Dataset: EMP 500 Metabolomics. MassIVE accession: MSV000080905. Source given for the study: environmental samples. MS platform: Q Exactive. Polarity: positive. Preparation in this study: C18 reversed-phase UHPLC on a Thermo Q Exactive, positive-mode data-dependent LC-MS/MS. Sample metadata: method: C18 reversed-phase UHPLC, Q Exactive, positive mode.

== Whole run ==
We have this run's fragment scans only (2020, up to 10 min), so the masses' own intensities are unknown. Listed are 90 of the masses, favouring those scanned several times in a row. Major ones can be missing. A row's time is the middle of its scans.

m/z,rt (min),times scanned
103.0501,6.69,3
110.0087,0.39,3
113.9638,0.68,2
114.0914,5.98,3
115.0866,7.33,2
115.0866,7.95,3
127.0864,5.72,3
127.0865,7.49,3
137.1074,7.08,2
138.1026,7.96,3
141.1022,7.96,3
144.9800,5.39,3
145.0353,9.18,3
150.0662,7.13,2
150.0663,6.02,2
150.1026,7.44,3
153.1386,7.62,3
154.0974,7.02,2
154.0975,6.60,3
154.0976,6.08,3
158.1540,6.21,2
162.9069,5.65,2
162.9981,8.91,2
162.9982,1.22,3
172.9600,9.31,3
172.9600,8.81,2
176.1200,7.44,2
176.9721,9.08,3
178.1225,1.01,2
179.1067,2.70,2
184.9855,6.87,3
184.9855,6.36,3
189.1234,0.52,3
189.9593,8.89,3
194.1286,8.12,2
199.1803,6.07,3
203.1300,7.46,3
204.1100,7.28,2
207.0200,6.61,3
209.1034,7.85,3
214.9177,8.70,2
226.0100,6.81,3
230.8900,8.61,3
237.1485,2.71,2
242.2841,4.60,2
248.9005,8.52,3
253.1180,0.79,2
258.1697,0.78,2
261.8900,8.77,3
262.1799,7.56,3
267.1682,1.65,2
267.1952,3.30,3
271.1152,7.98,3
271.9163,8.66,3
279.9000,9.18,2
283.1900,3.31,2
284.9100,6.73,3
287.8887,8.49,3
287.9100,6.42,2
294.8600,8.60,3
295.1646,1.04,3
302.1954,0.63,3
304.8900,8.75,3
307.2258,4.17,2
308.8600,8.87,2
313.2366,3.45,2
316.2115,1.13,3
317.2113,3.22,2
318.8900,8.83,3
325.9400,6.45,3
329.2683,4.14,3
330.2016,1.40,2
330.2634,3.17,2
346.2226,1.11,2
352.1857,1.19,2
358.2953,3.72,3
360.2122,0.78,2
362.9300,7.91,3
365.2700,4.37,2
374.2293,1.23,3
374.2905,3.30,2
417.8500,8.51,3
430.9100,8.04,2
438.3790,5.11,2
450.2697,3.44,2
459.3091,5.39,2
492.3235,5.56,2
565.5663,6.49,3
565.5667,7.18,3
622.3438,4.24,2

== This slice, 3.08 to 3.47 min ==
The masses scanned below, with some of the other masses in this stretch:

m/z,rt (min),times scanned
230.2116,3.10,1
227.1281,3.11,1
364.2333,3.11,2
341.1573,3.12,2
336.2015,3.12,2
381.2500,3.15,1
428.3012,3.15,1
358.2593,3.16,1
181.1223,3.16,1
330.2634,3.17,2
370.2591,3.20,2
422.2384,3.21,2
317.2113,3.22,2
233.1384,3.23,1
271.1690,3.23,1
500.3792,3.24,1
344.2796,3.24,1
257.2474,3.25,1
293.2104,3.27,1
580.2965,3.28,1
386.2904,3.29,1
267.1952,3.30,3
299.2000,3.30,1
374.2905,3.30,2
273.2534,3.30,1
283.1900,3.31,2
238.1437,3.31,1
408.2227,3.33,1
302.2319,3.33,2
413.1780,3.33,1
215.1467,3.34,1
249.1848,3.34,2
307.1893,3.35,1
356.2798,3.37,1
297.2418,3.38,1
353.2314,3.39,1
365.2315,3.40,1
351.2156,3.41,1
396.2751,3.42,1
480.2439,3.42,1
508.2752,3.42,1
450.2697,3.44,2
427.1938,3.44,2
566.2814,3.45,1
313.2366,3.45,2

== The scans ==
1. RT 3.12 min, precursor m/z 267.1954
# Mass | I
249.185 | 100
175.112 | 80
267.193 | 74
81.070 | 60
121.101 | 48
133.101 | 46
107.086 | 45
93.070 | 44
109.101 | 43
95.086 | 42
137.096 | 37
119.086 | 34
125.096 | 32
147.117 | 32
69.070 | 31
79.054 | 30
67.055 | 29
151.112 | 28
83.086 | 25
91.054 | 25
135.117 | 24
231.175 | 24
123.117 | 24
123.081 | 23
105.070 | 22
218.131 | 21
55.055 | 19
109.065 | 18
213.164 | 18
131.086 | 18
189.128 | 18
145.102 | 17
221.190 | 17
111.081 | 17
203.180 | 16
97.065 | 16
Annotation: Level 3: related to the [M+H]+ ion of 1-methyl-4-(6-methylhept-5-en-2-yl)-2,3-dioxabicyclo[2.2.2]oct-5-ene, CC(C)=CCCC(C)C12C=CC(C)(CC1)OO2, with +CH2O (+30.0106 Da). Formula C16H26O3, [M+H]+. The scaffold is a hypothesis.
Peaks:
m/z 267.193 C16H27O3+ precursor
m/z 249.185 C16H25O2+
m/z 231.175 C16H23O+
m/z 221.190 C15H25O+
m/z 203.180 C15H23+
m/z 189.128 C13H17O+
m/z 151.112 C10H15O+
m/z 147.117 C11H15+
m/z 145.102 C11H13+
m/z 137.096 C9H13O+
m/z 135.117 C10H15+
m/z 133.101 C10H13+
m/z 131.086 C10H11+
m/z 125.096 C8H13O+
m/z 123.117 C9H15+
m/z 123.081 C8H11O+
m/z 121.101 C9H13+
m/z 119.086 C9H11+
m/z 111.081 C7H11O+
m/z 109.101 C8H13+
m/z 109.065 C7H9O+
m/z 107.086 C8H11+
m/z 105.070 C8H9+
m/z 97.065 C6H9O+
m/z 95.086 C7H11+
m/z 93.070 C7H9+
m/z 91.054 C7H7+
m/z 83.086 C6H11+
m/z 81.070 C6H9+
m/z 79.054 C6H7+
m/z 69.070 C5H9+
m/z 67.055 C5H7+
m/z 55.055 C4H7+

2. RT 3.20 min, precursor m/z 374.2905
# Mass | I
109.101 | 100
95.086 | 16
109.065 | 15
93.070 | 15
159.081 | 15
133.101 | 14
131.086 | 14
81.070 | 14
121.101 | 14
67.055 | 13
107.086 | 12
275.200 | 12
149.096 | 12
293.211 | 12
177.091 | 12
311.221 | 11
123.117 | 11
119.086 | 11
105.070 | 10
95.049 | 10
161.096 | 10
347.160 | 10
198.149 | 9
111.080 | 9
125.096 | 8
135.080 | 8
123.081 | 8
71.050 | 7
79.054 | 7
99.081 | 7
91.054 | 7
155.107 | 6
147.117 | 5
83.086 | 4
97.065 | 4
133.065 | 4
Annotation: Tentative composition C20H40NO5+.
Peaks:
m/z 311.221 C18H31O4+
m/z 293.211 C18H29O3+
m/z 275.200 C18H27O2+
m/z 198.149 C11H20NO2+
m/z 177.091 C11H13O2+
m/z 161.096 C11H13O+
m/z 159.081 C11H11O+
m/z 155.107 C9H15O2+
m/z 149.096 C10H13O+
m/z 147.117 C11H15+
m/z 135.080 C9H11O+
m/z 133.101 C10H13+
m/z 133.065 C9H9O+
m/z 131.086 C10H11+
m/z 125.096 C8H13O+
m/z 123.117 C9H15+
m/z 123.081 C8H11O+
m/z 121.101 C9H13+
m/z 119.086 C9H11+
m/z 111.080 C7H11O+
m/z 109.101 C8H13+
m/z 109.065 C7H9O+
m/z 107.086 C8H11+
m/z 105.070 C8H9+
m/z 99.081 C6H11O+
m/z 97.065 C6H9O+
m/z 95.086 C7H11+
m/z 95.049 C6H7O+
m/z 93.070 C7H9+
m/z 91.054 C7H7+
m/z 83.086 C6H11+
m/z 81.070 C6H9+
m/z 79.054 C6H7+
m/z 71.050 C4H7O+
m/z 67.055 C5H7+
Possible structures for C20H36O5 [M+NH4]+ (probability):
PGF1alpha (LMFA03010137), CCCCCC(O)C=CC1C(O)CC(O)C1CCCCCCC(=O)O: 0.11
something else: 0.89

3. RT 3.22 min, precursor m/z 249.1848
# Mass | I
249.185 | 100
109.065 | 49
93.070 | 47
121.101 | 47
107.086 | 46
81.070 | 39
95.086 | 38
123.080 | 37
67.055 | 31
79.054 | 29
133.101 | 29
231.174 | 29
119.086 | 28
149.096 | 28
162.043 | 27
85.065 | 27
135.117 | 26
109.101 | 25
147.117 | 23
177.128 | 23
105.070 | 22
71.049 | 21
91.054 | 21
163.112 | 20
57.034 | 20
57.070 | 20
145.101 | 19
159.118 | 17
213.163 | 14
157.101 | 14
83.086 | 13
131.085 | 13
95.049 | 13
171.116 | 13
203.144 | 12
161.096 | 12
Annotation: Comes out with scan 1, and together they fit one molecule, C16H26O3, as [M+H]+ there and [M+H-H2O]+ here. That would make the ion C16H25O2+.
Peaks:
m/z 249.185 C16H25O2+ precursor
m/z 231.174 C16H23O+
m/z 213.163 C16H21+
m/z 203.144 C14H19O+
m/z 177.128 C12H17O+
m/z 171.116 C13H15+
m/z 163.112 C11H15O+
m/z 161.096 C11H13O+
m/z 159.118 C12H15+
m/z 149.096 C10H13O+
m/z 147.117 C11H15+
m/z 145.101 C11H13+
m/z 135.117 C10H15+
m/z 133.101 C10H13+
m/z 131.085 C10H11+
m/z 123.080 C8H11O+
m/z 121.101 C9H13+
m/z 119.086 C9H11+
m/z 109.101 C8H13+
m/z 109.065 C7H9O+
m/z 107.086 C8H11+
m/z 105.070 C8H9+
m/z 95.086 C7H11+
m/z 95.049 C6H7O+
m/z 93.070 C7H9+
m/z 91.054 C7H7+
m/z 85.065 C5H9O+
m/z 83.086 C6H11+
m/z 81.070 C6H9+
m/z 79.054 C6H7+
m/z 71.049 C4H7O+
m/z 67.055 C5H7+
m/z 57.070 C4H9+
m/z 57.034 C3H5O+

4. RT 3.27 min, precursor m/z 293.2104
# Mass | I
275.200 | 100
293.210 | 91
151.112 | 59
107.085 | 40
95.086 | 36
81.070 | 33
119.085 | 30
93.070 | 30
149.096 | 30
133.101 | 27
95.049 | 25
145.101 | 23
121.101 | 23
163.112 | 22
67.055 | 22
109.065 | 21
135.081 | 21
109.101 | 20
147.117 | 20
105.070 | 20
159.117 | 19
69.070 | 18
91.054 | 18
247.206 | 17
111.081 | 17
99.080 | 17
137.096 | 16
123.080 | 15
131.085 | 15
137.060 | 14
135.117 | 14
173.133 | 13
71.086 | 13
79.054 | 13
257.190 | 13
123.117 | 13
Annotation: The ion is C18H29O3+. Class: Fatty Acyls.
Peaks:
m/z 293.210 C18H29O3+ precursor
m/z 275.200 C18H27O2+
m/z 257.190 C18H25O+
m/z 247.206 C17H27O+
m/z 173.133 C13H17+
m/z 163.112 C11H15O+
m/z 159.117 C12H15+
m/z 151.112 C10H15O+
m/z 149.096 C10H13O+
m/z 147.117 C11H15+
m/z 145.101 C11H13+
m/z 137.096 C9H13O+
m/z 137.060 C8H9O2+
m/z 135.117 C10H15+
m/z 135.081 C9H11O+
m/z 133.101 C10H13+
m/z 131.085 C10H11+
m/z 123.117 C9H15+
m/z 123.080 C8H11O+
m/z 121.101 C9H13+
m/z 119.085 C9H11+
m/z 111.081 C7H11O+
m/z 109.101 C8H13+
m/z 109.065 C7H9O+
m/z 107.085 C8H11+
m/z 105.070 C8H9+
m/z 99.080 C6H11O+
m/z 95.086 C7H11+
m/z 95.049 C6H7O+
m/z 93.070 C7H9+
m/z 91.054 C7H7+
m/z 81.070 C6H9+
m/z 79.054 C6H7+
m/z 71.086 C5H11+
m/z 69.070 C5H9+
m/z 67.055 C5H7+

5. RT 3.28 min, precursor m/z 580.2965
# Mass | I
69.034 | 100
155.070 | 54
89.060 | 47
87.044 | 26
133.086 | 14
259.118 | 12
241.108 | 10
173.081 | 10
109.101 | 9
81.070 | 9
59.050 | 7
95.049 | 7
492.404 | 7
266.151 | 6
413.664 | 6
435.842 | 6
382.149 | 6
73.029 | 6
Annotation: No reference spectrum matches. Tentative formulas, best first: C26H46NO13+ 0.36. Low-mass fragments fit 133.086 C6H13O3+, 109.101 C8H13+, 89.060 C4H9O2+, 87.044 C4H7O2+, 81.070 C6H9+, 73.029 C3H5O2+, 69.034 C4H5O+, 59.050 C3H7O+. Commonly read as 89.060 (polyethylene glycol unit), though other structures fit.

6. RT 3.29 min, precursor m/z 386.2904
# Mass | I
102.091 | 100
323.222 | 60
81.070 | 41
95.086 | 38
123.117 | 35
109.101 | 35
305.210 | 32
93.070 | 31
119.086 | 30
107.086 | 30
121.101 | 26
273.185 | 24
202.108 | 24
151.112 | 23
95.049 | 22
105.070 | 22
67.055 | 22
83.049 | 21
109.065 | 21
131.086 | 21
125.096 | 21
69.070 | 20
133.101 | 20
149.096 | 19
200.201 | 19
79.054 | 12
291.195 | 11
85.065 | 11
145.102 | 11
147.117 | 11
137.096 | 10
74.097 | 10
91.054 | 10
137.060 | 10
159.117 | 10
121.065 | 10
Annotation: The ion is C21H40NO5+.
Peaks:
m/z 323.222 C19H31O4+
m/z 305.210 C19H29O3+
m/z 291.195 C18H27O3+
m/z 273.185 C18H25O2+
m/z 202.108 C9H16NO4+
m/z 200.201 C12H26NO+
m/z 159.117 C12H15+
m/z 151.112 C10H15O+
m/z 149.096 C10H13O+
m/z 147.117 C11H15+
m/z 145.102 C11H13+
m/z 137.096 C9H13O+
m/z 137.060 C8H9O2+
m/z 133.101 C10H13+
m/z 131.086 C10H11+
m/z 125.096 C8H13O+
m/z 123.117 C9H15+
m/z 121.101 C9H13+
m/z 121.065 C8H9O+
m/z 119.086 C9H11+
m/z 109.101 C8H13+
m/z 109.065 C7H9O+
m/z 107.086 C8H11+
m/z 105.070 C8H9+
m/z 95.086 C7H11+
m/z 95.049 C6H7O+
m/z 93.070 C7H9+
m/z 91.054 C7H7+
m/z 85.065 C5H9O+
m/z 83.049 C5H7O+
m/z 81.070 C6H9+
m/z 79.054 C6H7+
m/z 69.070 C5H9+
m/z 67.055 C5H7+

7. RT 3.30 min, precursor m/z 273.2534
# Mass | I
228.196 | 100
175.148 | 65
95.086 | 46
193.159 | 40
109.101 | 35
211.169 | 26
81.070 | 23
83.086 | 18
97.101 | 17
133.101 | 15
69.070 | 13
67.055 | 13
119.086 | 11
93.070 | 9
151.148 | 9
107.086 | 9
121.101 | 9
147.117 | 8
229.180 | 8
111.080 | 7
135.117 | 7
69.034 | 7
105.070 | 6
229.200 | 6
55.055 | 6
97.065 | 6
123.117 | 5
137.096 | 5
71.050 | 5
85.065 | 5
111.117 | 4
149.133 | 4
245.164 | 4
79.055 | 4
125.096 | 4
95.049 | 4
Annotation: Tentative composition C15H33N2O2+. This spectrum alone may not be enough to confirm it.
Peaks:
m/z 228.196 C13H26NO2+
m/z 149.133 C11H17+
m/z 147.117 C11H15+
m/z 137.096 C9H13O+
m/z 135.117 C10H15+
m/z 133.101 C10H13+
m/z 125.096 C8H13O+
m/z 123.117 C9H15+
m/z 121.101 C9H13+
m/z 119.086 C9H11+
m/z 111.117 C8H15+
m/z 111.080 C7H11O+
m/z 109.101 C8H13+
m/z 107.086 C8H11+
m/z 105.070 C8H9+
m/z 97.101 C7H13+
m/z 97.065 C6H9O+
m/z 95.086 C7H11+
m/z 95.049 C6H7O+
m/z 93.070 C7H9+
m/z 85.065 C5H9O+
m/z 83.086 C6H11+
m/z 81.070 C6H9+
m/z 79.055 C6H7+
m/z 71.050 C4H7O+
m/z 69.070 C5H9+
m/z 69.034 C4H5O+
m/z 67.055 C5H7+
m/z 55.055 C4H7+

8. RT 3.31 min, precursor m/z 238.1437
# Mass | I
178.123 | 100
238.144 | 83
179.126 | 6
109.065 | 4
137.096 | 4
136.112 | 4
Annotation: Likely formula C13H19NO3 ([M+H]+, ion C13H20NO3+).
Peaks:
m/z 238.144 C13H20NO3+ precursor
m/z 178.123 C11H16NO+
m/z 137.096 C9H13O+
m/z 109.065 C7H9O+

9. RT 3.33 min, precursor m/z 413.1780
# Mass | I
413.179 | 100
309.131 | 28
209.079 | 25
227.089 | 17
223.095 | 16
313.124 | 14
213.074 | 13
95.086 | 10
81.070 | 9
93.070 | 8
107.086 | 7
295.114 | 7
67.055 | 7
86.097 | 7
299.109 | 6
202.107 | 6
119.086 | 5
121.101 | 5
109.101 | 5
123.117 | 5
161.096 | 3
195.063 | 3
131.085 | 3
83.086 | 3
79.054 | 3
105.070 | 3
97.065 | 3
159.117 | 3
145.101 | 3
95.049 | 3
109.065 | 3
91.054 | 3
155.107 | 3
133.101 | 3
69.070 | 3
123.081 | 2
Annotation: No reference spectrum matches. No formula scored well. Low-mass fragments fit 159.117 C12H15+, 145.101 C11H13+, 133.101 C10H13+, 131.085 C10H11+, 123.117 C9H15+, 121.101 C9H13+, 119.086 C9H11+, 109.101 C8H13+, 107.086 C8H11+, 105.070 C8H9+, 97.065 C6H9O+, 95.086 C7H11+, 93.070 C7H9+, 91.054 C7H7+, 86.097 C5H12N+, 83.086 C6H11+, 81.070 C6H9+, 79.054 C6H7+, 69.070 C5H9+, 67.055 C5H7+. Commonly read as 86.097 (leucine or isoleucine immonium), though other structures fit.

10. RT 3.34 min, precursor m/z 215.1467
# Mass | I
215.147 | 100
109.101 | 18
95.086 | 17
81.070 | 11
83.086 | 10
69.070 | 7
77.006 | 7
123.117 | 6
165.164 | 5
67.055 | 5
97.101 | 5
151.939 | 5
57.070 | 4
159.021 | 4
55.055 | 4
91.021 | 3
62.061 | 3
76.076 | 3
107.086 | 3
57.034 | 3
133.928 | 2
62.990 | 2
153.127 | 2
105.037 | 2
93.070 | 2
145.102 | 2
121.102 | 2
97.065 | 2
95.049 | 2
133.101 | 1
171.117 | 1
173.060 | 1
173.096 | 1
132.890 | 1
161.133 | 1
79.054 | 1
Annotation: Tentative composition C12H23OS+.
Peaks:
m/z 215.147 C12H23OS+ precursor
m/z 165.164 C12H21+
m/z 161.133 C12H17+
m/z 153.127 C10H17O+
m/z 133.101 C10H13+
m/z 123.117 C9H15+
m/z 121.102 C9H13+
m/z 109.101 C8H13+
m/z 107.086 C8H11+
m/z 105.037 C4H9OS+
m/z 97.101 C7H13+
m/z 97.065 C6H9O+
m/z 95.086 C7H11+
m/z 95.049 C6H7O+
m/z 93.070 C7H9+
m/z 91.021 C3H7OS+
m/z 83.086 C6H11+
m/z 81.070 C6H9+
m/z 79.054 C6H7+
m/z 77.006 C2H5OS+
m/z 69.070 C5H9+
m/z 67.055 C5H7+
m/z 62.990 CH3OS+
m/z 57.070 C4H9+
m/z 57.034 C3H5O+
m/z 55.055 C4H7+

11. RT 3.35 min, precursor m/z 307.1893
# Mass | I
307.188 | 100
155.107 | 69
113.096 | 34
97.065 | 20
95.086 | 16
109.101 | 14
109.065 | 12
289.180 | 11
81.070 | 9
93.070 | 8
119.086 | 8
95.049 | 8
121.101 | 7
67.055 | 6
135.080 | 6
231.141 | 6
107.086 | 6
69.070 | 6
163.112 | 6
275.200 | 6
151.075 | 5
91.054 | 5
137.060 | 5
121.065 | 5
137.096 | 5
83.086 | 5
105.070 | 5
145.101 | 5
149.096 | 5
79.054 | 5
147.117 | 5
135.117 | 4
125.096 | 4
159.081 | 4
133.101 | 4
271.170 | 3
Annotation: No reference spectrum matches. Tentative formulas, best first: C18H27O4+ 0.88. Under C18H27O4+: assigned ions: 289.180 C18H25O3+, 271.170 C18H23O2+, 163.112 C11H15O+, 159.081 C11H11O+, 155.107 C9H15O2+, 151.075 C9H11O2+, 149.096 C10H13O+, 147.117 C11H15+, 145.101 C11H13+, 137.096 C9H13O+, 137.060 C8H9O2+, 135.117 C10H15+, 135.080 C9H11O+, 133.101 C10H13+, 125.096 C8H13O+, 121.101 C9H13+, 121.065 C8H9O+, 119.086 C9H11+, 113.096 C7H13O+, 109.101 C8H13+, 109.065 C7H9O+, 107.086 C8H11+, 105.070 C8H9+, 97.065 C6H9O+, 95.086 C7H11+, 95.049 C6H7O+, 93.070 C7H9+, 91.054 C7H7+, 83.086 C6H11+, 81.070 C6H9+, 79.054 C6H7+, 69.070 C5H9+, 67.055 C5H7+. Losses from the precursor: H2O to 289.180.

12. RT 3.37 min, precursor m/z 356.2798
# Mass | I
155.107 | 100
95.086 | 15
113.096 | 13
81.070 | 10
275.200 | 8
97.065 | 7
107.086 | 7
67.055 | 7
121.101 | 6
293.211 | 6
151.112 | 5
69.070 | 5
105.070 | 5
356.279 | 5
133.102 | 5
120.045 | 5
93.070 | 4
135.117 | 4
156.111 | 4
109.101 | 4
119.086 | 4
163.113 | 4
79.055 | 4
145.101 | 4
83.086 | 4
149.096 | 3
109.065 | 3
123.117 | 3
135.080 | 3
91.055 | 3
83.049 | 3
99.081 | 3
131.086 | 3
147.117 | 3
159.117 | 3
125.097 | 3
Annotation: Likely formula C20H34O4 ([M+NH4]+, ion C20H38NO4+).
Peaks:
m/z 356.279 C20H38NO4+ precursor
m/z 293.211 C18H29O3+
m/z 275.200 C18H27O2+
m/z 163.113 C11H15O+
m/z 155.107 C9H15O2+
m/z 151.112 C10H15O+
m/z 135.117 C10H15+
m/z 133.102 C10H13+
m/z 121.101 C9H13+
m/z 119.086 C9H11+
m/z 113.096 C7H13O+
m/z 109.101 C8H13+
m/z 107.086 C8H11+
m/z 105.070 C8H9+
m/z 97.065 C6H9O+
m/z 95.086 C7H11+
m/z 93.070 C7H9+
m/z 81.070 C6H9+
m/z 69.070 C5H9+
m/z 67.055 C5H7+

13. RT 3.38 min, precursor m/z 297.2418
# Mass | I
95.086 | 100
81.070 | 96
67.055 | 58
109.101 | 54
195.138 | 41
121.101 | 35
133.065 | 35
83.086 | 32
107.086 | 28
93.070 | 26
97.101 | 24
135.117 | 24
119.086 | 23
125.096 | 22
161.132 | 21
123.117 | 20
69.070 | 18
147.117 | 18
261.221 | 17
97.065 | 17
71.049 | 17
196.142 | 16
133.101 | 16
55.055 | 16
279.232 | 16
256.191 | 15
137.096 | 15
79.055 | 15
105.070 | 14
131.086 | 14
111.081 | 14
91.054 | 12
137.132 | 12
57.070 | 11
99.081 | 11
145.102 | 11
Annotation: A weak lead: FA 18:1;O2, C18H34O4, [M+H-H2O]+.
Peaks:
m/z 279.232 C18H31O2+
m/z 261.221 C18H29O+
m/z 195.138 C12H19O2+
m/z 161.132 C12H17+
m/z 147.117 C11H15+
m/z 145.102 C11H13+
m/z 137.132 C10H17+
m/z 137.096 C9H13O+
m/z 135.117 C10H15+
m/z 133.101 C10H13+
m/z 133.065 C9H9O+
m/z 131.086 C10H11+
m/z 125.096 C8H13O+
m/z 123.117 C9H15+
m/z 121.101 C9H13+
m/z 119.086 C9H11+
m/z 111.081 C7H11O+
m/z 109.101 C8H13+
m/z 107.086 C8H11+
m/z 105.070 C8H9+
m/z 99.081 C6H11O+
m/z 97.101 C7H13+
m/z 97.065 C6H9O+
m/z 95.086 C7H11+
m/z 93.070 C7H9+
m/z 91.054 C7H7+
m/z 83.086 C6H11+
m/z 81.070 C6H9+
m/z 79.055 C6H7+
m/z 71.049 C4H7O+
m/z 69.070 C5H9+
m/z 67.055 C5H7+
m/z 57.070 C4H9+
m/z 55.055 C4H7+

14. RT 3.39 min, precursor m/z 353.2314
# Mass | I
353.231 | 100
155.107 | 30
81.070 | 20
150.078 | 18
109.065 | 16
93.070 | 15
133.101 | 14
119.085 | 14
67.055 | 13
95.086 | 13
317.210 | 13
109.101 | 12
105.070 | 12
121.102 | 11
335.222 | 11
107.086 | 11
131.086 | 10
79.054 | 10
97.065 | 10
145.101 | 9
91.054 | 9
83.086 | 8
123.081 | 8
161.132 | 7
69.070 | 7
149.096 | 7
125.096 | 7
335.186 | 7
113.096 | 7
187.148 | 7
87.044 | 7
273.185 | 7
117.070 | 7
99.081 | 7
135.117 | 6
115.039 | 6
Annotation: Likely formula C20H32O5 ([M+H]+, ion C20H33O5+).
Peaks:
m/z 353.231 C20H33O5+ precursor
m/z 335.222 C20H31O4+
m/z 317.210 C20H29O3+
m/z 273.185 C18H25O2+
m/z 187.148 C14H19+
m/z 161.132 C12H17+
m/z 155.107 C9H15O2+
m/z 149.096 C10H13O+
m/z 145.101 C11H13+
m/z 135.117 C10H15+
m/z 133.101 C10H13+
m/z 131.086 C10H11+
m/z 125.096 C8H13O+
m/z 123.081 C8H11O+
m/z 121.102 C9H13+
m/z 119.085 C9H11+
m/z 117.070 C9H9+
m/z 115.039 C5H7O3+
m/z 113.096 C7H13O+
m/z 109.101 C8H13+
m/z 109.065 C7H9O+
m/z 107.086 C8H11+
m/z 105.070 C8H9+
m/z 99.081 C6H11O+
m/z 97.065 C6H9O+
m/z 95.086 C7H11+
m/z 93.070 C7H9+
m/z 91.054 C7H7+
m/z 87.044 C4H7O2+
m/z 83.086 C6H11+
m/z 81.070 C6H9+
m/z 79.054 C6H7+
m/z 69.070 C5H9+
m/z 67.055 C5H7+
Possible structures for C20H32O5 [M+H]+ (probability):
Thromboxane A2, CCCCCC(O)C=CC1OC2CC(O2)C1CC=CCCCC(=O)O: 0.17
something else: 0.83

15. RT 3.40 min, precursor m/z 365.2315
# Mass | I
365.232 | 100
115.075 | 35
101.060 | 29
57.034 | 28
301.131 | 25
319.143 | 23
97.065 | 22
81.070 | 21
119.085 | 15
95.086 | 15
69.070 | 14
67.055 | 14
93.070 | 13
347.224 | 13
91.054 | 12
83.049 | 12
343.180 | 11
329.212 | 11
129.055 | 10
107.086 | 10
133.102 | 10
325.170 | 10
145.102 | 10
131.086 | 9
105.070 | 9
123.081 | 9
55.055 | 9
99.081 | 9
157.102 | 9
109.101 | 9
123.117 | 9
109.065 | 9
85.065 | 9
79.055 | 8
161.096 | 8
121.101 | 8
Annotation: Tentative composition C21H33O5+.
Peaks:
m/z 365.232 C21H33O5+ precursor
m/z 347.224 C21H31O4+
m/z 329.212 C21H29O3+
m/z 161.096 C11H13O+
m/z 157.102 C12H13+
m/z 145.102 C11H13+
m/z 133.102 C10H13+
m/z 131.086 C10H11+
m/z 129.055 C6H9O3+
m/z 123.117 C9H15+
m/z 123.081 C8H11O+
m/z 121.101 C9H13+
m/z 119.085 C9H11+
m/z 115.075 C6H11O2+
m/z 109.101 C8H13+
m/z 109.065 C7H9O+
m/z 107.086 C8H11+
m/z 105.070 C8H9+
m/z 101.060 C5H9O2+
m/z 99.081 C6H11O+
m/z 97.065 C6H9O+
m/z 95.086 C7H11+
m/z 93.070 C7H9+
m/z 91.054 C7H7+
m/z 85.065 C5H9O+
m/z 83.049 C5H7O+
m/z 81.070 C6H9+
m/z 79.055 C6H7+
m/z 69.070 C5H9+
m/z 67.055 C5H7+
m/z 57.034 C3H5O+
m/z 55.055 C4H7+

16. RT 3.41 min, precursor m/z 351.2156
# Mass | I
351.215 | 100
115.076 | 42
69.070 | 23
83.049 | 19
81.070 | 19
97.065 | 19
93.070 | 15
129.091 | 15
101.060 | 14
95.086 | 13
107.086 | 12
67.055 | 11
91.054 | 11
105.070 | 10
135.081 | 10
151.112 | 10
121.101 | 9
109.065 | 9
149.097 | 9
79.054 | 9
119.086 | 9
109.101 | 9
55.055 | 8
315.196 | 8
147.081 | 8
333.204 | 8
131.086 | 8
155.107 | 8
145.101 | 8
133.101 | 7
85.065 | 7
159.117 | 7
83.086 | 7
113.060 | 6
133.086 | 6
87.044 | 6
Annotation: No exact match. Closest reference: FA 18:3;O2 ([M+H-H2O]+ 293.2111), shifted by +58.0055 (+C2H2O2). Ion formula C20H31O5+. The scaffold is a hypothesis.
Peaks:
m/z 351.215 C20H31O5+ precursor
m/z 333.204 C20H29O4+
m/z 159.117 C12H15+
m/z 155.107 C9H15O2+
m/z 151.112 C10H15O+
m/z 149.097 C10H13O+
m/z 145.101 C11H13+
m/z 135.081 C9H11O+
m/z 133.101 C10H13+
m/z 131.086 C10H11+
m/z 121.101 C9H13+
m/z 119.086 C9H11+
m/z 113.060 C6H9O2+
m/z 109.101 C8H13+
m/z 109.065 C7H9O+
m/z 107.086 C8H11+
m/z 105.070 C8H9+
m/z 97.065 C6H9O+
m/z 95.086 C7H11+
m/z 93.070 C7H9+
m/z 91.054 C7H7+
m/z 85.065 C5H9O+
m/z 83.086 C6H11+
m/z 83.049 C5H7O+
m/z 81.070 C6H9+
m/z 79.054 C6H7+
m/z 69.070 C5H9+
m/z 67.055 C5H7+
m/z 55.055 C4H7+

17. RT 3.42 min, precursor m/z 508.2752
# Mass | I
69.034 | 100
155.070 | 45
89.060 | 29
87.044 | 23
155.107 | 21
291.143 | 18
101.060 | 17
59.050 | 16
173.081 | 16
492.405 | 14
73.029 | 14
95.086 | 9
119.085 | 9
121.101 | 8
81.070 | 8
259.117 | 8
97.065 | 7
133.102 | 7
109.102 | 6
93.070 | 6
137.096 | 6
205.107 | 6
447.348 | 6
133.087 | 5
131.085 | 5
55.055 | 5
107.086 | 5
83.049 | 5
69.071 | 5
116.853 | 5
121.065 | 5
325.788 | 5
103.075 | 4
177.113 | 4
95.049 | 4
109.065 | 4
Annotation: Tentative composition C23H42NO11+.
Peaks:
m/z 291.143 C13H23O7+
m/z 259.117 C12H19O6+
m/z 205.107 C9H17O5+
m/z 177.113 C8H17O4+
m/z 173.081 C8H13O4+
m/z 155.107 C9H15O2+
m/z 155.070 C8H11O3+
m/z 137.096 C9H13O+
m/z 133.102 C10H13+
m/z 133.087 C6H13O3+
m/z 131.085 C10H11+
m/z 121.101 C9H13+
m/z 121.065 C8H9O+
m/z 119.085 C9H11+
m/z 109.102 C8H13+
m/z 109.065 C7H9O+
m/z 107.086 C8H11+
m/z 103.075 C5H11O2+
m/z 101.060 C5H9O2+
m/z 97.065 C6H9O+
m/z 95.086 C7H11+
m/z 95.049 C6H7O+
m/z 93.070 C7H9+
m/z 89.060 C4H9O2+
m/z 87.044 C4H7O2+
m/z 83.049 C5H7O+
m/z 81.070 C6H9+
m/z 73.029 C3H5O2+
m/z 69.071 C5H9+
m/z 69.034 C4H5O+
m/z 59.050 C3H7O+
m/z 55.055 C4H7+
Possible structures for C23H38O11 [M+NH4]+ (probability):
CCOC(=O)CC(C)OC(=O)CC(C)OC(=O)CC(C)OC(=O)CC(C)OC(=O)CC(C)OC (in silico): 0.13
something else: 0.87

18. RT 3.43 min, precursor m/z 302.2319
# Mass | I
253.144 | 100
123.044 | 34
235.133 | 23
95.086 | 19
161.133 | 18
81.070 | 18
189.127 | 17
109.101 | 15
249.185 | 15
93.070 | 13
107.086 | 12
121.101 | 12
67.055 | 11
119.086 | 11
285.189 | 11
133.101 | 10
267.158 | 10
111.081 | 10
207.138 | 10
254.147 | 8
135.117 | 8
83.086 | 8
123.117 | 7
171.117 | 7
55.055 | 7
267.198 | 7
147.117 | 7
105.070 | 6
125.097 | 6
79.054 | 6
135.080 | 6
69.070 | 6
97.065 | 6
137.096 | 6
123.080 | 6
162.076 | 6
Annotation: Likely formula C16H28O4 ([M+NH4]+, ion C16H32NO4+). A better scan would help confirm this.
Peaks:
m/z 249.185 C16H25O2+
m/z 207.138 C13H19O2+
m/z 189.127 C13H17O+
m/z 171.117 C13H15+
m/z 162.076 C6H12NO4+
m/z 161.133 C12H17+
m/z 147.117 C11H15+
m/z 137.096 C9H13O+
m/z 135.117 C10H15+
m/z 135.080 C9H11O+
m/z 133.101 C10H13+
m/z 125.097 C8H13O+
m/z 123.117 C9H15+
m/z 123.080 C8H11O+
m/z 123.044 C7H7O2+
m/z 121.101 C9H13+
m/z 119.086 C9H11+
m/z 111.081 C7H11O+
m/z 109.101 C8H13+
m/z 107.086 C8H11+
m/z 105.070 C8H9+
m/z 97.065 C6H9O+
m/z 95.086 C7H11+
m/z 93.070 C7H9+
m/z 83.086 C6H11+
m/z 81.070 C6H9+
m/z 79.054 C6H7+
m/z 69.070 C5H9+
m/z 67.055 C5H7+
m/z 55.055 C4H7+

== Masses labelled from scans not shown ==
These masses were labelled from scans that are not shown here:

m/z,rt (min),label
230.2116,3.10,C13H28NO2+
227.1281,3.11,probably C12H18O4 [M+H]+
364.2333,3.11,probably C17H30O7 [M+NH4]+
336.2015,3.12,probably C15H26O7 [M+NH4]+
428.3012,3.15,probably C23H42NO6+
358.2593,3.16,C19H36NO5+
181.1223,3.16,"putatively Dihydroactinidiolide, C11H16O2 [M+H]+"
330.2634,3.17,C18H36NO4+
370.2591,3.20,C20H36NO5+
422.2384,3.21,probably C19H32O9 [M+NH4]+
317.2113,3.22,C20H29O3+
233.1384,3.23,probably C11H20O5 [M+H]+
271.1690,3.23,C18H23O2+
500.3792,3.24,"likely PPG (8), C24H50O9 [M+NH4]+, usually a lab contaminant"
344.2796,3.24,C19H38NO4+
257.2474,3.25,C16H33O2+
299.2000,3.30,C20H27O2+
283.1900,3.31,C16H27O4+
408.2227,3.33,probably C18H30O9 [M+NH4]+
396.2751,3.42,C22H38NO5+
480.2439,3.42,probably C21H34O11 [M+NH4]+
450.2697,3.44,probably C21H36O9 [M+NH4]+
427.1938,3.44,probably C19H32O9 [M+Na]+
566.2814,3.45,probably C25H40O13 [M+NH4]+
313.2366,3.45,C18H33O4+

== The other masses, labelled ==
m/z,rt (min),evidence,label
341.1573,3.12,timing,probably [M+Na]+ of the molecule that gives 336.2015 (C15H26O7)
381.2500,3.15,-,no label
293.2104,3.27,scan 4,C18H29O3+
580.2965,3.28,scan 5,no label
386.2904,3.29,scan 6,C21H40NO5+
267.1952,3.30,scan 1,probably C16H26O3 [M+H]+
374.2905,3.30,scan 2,tentatively C20H40NO5+
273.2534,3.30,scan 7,tentatively C15H33N2O2+
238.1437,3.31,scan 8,probably C13H19NO3 [M+H]+
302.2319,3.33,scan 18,probably C16H28O4 [M+NH4]+
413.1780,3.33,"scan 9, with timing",probably [M+Na]+ of the molecule that gives 408.2227 (C18H30O9)
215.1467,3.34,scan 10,tentatively C12H23OS+
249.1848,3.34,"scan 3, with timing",probably [M+H-H2O]+ of the molecule that gives 267.1952 (C16H26O3)
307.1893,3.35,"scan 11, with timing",probably [M+Na]+ of the molecule that gives 302.2319 (C16H28O4)
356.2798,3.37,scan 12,probably C20H34O4 [M+NH4]+
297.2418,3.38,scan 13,"tentatively FA 18:1;O2, C18H34O4 [M+H-H2O]+"
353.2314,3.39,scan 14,probably C20H32O5 [M+H]+
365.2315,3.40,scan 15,tentatively C21H33O5+
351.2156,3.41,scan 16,C20H31O5+
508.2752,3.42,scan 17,tentatively C23H42NO11+

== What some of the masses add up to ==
- At 3.12 min, 2 masses probably come from one molecule, C15H26O7: 336.2015 [M+NH4]+ and 341.1573 [M+Na]+.
- At 3.30 min, 2 masses probably come from one molecule, C16H26O3: 267.1952 [M+H]+ and 249.1848 [M+H-H2O]+.
- At 3.33 min, 2 masses probably come from one molecule, C18H30O9: 408.2227 [M+NH4]+ and 413.1780 [M+Na]+.
- At 3.33 min, 2 masses probably come from one molecule, C16H28O4: 302.2319 [M+NH4]+ and 307.1893 [M+Na]+.